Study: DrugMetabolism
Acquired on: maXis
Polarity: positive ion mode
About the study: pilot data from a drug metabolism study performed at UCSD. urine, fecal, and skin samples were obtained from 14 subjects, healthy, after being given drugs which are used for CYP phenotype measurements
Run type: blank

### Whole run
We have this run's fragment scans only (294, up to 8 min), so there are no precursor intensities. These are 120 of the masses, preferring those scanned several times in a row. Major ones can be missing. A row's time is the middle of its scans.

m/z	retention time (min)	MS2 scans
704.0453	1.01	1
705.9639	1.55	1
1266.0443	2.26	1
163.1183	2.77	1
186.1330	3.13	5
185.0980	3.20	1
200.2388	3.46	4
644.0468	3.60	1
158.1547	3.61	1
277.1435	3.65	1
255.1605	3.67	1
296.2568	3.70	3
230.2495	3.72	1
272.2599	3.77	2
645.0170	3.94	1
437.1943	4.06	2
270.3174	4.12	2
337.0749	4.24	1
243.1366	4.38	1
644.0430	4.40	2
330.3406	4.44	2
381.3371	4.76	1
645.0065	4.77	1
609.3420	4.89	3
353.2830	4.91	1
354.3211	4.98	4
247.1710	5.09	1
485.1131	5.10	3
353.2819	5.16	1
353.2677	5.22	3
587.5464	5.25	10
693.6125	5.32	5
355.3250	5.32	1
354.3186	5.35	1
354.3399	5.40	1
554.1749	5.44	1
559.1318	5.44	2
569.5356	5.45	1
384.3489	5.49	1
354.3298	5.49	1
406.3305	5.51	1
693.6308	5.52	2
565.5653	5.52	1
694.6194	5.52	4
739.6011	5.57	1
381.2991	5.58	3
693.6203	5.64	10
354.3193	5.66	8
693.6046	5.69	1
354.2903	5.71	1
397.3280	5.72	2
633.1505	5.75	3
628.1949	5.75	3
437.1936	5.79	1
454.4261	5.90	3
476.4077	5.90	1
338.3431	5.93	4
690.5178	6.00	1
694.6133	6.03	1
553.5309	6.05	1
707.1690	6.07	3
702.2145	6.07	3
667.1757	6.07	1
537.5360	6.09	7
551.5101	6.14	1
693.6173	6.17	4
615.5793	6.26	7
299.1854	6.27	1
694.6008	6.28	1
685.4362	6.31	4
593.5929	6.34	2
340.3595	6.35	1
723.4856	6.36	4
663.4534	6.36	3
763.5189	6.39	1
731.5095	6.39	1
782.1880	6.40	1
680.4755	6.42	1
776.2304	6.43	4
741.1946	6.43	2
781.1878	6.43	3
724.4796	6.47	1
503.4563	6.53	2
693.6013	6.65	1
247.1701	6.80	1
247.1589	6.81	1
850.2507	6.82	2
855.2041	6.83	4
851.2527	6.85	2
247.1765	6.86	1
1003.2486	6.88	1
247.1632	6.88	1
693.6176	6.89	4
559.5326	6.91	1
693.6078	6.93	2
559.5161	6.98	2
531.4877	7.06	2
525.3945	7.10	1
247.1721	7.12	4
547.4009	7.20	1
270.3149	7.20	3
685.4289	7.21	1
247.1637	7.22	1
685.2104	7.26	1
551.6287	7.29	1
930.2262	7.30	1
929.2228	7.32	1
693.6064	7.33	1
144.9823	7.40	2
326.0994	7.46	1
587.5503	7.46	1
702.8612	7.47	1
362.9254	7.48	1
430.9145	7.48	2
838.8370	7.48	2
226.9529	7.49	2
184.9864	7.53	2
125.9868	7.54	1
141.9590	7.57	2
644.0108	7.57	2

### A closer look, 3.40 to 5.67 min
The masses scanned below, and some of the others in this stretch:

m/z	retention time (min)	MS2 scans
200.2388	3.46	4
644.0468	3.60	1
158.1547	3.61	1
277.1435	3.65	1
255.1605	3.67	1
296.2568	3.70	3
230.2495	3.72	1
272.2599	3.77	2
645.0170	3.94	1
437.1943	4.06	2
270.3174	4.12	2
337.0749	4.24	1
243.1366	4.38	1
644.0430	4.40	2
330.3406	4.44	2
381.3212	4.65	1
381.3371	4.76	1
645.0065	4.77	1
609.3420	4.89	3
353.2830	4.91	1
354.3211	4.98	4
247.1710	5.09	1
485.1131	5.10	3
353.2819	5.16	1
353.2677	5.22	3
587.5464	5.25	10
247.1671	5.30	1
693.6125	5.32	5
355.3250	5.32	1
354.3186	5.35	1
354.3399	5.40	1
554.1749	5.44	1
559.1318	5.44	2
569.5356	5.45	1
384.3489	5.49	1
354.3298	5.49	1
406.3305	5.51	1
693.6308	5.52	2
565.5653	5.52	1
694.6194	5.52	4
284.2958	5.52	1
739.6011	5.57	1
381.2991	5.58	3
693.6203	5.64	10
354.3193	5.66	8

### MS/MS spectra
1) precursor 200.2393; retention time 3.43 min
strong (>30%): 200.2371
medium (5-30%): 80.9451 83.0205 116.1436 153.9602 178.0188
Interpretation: Best ion formula, uncertain: C13H30N+. This scan alone may not settle the call.

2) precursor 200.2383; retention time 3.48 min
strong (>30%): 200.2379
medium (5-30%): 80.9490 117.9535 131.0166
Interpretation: Best ion formula, uncertain: C13H30N+. This scan alone may not settle the call.

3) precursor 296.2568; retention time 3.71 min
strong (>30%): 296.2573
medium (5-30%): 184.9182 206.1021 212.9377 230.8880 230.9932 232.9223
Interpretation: Best ion formula, uncertain: C16H35NNaO2+. This ion alone may not settle the call.

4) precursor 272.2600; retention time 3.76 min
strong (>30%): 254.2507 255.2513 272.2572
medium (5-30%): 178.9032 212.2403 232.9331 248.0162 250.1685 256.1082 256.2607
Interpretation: Best ion formula, uncertain: C16H34NO2+. This scan alone may not settle the call.

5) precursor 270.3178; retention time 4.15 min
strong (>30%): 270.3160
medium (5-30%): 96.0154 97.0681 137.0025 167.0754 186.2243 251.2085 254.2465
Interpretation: Best ion formula, uncertain: C18H40N+. This scan alone may not settle the call.

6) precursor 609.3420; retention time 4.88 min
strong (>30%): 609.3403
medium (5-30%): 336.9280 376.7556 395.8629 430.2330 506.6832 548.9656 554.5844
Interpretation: Ion formula C34H50NaO8+; adduct and structure open. This ion alone may not settle the call.

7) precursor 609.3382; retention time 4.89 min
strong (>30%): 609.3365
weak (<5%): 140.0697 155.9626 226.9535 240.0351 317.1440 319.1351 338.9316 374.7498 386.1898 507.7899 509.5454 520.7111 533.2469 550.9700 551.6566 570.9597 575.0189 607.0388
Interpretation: Ion formula C34H50NaO8+; adduct and structure open. This ion alone may not settle the call.

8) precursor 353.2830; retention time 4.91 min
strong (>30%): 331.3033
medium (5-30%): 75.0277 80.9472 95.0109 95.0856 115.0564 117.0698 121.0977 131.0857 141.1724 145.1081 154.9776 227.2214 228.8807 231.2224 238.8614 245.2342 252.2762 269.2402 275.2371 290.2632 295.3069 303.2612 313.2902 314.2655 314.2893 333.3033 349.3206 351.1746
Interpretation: Losses from the precursor: C6H6 to 275.2371. Low-mass fragments fit 131.0857 C10H11+, 117.0698 C9H9+, 95.0856 C7H11+.

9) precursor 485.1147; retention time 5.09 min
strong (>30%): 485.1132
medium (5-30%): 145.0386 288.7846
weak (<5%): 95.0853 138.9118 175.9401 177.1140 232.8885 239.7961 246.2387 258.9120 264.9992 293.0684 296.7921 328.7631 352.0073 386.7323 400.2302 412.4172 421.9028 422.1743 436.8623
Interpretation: Best ion formula, uncertain: C23H21F3N2NaO3S+. This ion alone may not settle the call.

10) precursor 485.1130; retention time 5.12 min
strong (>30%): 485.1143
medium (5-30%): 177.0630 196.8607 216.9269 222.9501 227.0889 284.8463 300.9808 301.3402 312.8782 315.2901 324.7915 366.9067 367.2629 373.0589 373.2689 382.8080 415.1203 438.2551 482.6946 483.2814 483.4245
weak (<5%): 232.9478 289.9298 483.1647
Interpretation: Best ion formula, uncertain: C23H21F3N2NaO3S+. This ion alone may not settle the call.

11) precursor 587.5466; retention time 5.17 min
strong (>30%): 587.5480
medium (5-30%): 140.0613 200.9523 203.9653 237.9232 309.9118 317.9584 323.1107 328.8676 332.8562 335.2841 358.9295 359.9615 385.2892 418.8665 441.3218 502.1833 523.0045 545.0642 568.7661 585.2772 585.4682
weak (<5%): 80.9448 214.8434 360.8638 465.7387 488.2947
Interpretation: Best ion formula, uncertain: C36H72N2NaO2+. This ion alone may not settle the call.

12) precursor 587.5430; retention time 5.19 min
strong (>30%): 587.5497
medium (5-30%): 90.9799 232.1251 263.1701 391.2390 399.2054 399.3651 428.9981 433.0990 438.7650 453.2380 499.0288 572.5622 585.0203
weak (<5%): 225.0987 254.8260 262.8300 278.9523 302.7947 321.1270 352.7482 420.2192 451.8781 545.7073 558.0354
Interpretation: Best ion formula, uncertain: C36H72N2NaO2+. This ion alone may not settle the call.

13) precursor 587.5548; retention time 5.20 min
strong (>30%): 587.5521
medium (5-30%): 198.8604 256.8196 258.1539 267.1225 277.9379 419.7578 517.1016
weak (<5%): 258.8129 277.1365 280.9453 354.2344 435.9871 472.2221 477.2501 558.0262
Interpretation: Best ion formula, uncertain: C36H72N2NaO2+. This ion alone may not settle the call.

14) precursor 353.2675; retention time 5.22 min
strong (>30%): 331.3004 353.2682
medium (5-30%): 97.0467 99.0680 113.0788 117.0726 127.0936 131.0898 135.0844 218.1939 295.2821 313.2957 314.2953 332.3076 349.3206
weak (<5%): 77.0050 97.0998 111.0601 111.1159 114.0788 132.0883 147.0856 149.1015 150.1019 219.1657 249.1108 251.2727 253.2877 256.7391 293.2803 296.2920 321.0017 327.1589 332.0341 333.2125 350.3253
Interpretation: Best ion formula, uncertain: C19H38NaO4+. This ion alone may not settle the call. Much of the strong signal is not assigned to this ion.

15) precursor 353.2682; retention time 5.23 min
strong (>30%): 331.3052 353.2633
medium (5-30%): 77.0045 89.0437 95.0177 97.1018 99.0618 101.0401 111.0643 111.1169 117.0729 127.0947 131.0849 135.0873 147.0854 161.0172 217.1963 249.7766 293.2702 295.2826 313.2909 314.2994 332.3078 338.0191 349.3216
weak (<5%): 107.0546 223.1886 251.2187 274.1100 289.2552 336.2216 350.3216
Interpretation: Best ion formula, uncertain: C19H38NaO4+. This ion alone may not settle the call. Much of the strong signal is not assigned to this ion.

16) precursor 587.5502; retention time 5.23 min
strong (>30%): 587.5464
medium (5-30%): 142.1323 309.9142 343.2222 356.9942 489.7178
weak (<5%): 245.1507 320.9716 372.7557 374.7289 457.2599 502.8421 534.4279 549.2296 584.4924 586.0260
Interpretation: Ion formula C36H72N2NaO2+; adduct and structure open. This ion alone may not settle the call.

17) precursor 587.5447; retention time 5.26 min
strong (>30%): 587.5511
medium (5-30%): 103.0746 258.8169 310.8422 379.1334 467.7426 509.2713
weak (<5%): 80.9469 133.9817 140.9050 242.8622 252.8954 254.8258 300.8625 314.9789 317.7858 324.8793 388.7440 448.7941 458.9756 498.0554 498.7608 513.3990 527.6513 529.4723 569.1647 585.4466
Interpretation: Ion formula C36H72N2NaO2+; adduct and structure open. This ion alone may not settle the call.

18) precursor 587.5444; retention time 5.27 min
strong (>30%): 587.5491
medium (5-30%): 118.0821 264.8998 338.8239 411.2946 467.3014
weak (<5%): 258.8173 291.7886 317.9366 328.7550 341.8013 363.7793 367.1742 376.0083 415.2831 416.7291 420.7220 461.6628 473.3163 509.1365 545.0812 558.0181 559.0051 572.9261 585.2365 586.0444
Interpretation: Ion formula C36H72N2NaO2+; adduct and structure open. This ion alone may not settle the call.

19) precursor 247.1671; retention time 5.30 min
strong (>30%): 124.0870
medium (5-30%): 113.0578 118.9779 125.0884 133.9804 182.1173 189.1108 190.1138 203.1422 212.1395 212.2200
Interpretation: Best ion formula, uncertain: C12H19N6+. This scan alone may not settle the call.
Peaks:
124.0870 = C6H10N3+
189.1108 = C10H13N4+ (C2H6N2 lost)

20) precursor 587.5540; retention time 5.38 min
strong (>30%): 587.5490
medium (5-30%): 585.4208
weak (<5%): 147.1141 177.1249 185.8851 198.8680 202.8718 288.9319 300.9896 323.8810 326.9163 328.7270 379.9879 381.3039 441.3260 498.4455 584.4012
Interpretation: Best ion formula, uncertain: C36H72N2NaO2+. This ion alone may not settle the call.

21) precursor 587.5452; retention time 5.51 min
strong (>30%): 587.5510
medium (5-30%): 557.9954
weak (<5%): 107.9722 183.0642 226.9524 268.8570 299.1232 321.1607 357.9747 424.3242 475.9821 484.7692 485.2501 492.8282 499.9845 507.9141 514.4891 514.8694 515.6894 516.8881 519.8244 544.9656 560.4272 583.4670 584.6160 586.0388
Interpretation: Ion formula C36H72N2NaO2+; adduct and structure open. This ion alone may not settle the call.

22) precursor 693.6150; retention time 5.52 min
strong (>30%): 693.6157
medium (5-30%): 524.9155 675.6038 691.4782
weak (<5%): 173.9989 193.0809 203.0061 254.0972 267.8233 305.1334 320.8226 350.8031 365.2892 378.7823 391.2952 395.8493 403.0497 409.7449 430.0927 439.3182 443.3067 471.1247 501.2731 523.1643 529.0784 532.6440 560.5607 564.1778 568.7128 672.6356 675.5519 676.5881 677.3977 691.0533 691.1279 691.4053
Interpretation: Losses from the precursor: NH3 to 676.5881, H2O to 675.6038.

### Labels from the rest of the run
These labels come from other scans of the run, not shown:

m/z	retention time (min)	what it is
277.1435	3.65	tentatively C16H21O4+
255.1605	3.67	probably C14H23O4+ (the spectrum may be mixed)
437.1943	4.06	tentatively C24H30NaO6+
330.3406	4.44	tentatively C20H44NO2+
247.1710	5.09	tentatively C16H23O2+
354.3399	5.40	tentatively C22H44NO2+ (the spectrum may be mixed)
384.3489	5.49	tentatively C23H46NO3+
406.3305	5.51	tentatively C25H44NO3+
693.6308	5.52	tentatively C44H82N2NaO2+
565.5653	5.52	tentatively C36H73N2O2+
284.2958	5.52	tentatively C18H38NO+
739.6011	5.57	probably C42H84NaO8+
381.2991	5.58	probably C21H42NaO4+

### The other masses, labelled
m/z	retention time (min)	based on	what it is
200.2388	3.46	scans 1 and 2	tentatively C13H30N+
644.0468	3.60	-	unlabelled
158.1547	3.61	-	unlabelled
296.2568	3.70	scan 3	tentatively C16H35NNaO2+
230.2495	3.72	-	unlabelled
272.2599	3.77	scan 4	tentatively C16H34NO2+
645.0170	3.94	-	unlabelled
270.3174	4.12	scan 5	tentatively C18H40N+
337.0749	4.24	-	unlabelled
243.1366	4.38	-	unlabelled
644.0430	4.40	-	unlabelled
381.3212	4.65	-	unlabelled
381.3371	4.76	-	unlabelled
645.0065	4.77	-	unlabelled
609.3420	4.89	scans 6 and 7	probably C34H50NaO8+
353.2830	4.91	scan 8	unlabelled
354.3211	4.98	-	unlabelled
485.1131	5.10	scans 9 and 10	tentatively C23H21F3N2NaO3S+
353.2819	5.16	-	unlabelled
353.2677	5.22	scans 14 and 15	tentatively C19H38NaO4+ (the spectrum may be mixed)
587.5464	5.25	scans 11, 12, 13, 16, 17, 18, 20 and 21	tentatively C36H72N2NaO2+
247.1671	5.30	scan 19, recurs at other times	tentatively C12H19N6+ (perhaps background, or a peak's tail)
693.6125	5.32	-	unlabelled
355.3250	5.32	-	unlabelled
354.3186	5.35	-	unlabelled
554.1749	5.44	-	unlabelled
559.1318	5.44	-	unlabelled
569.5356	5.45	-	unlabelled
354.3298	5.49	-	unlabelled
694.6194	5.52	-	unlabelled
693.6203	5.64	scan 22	unlabelled
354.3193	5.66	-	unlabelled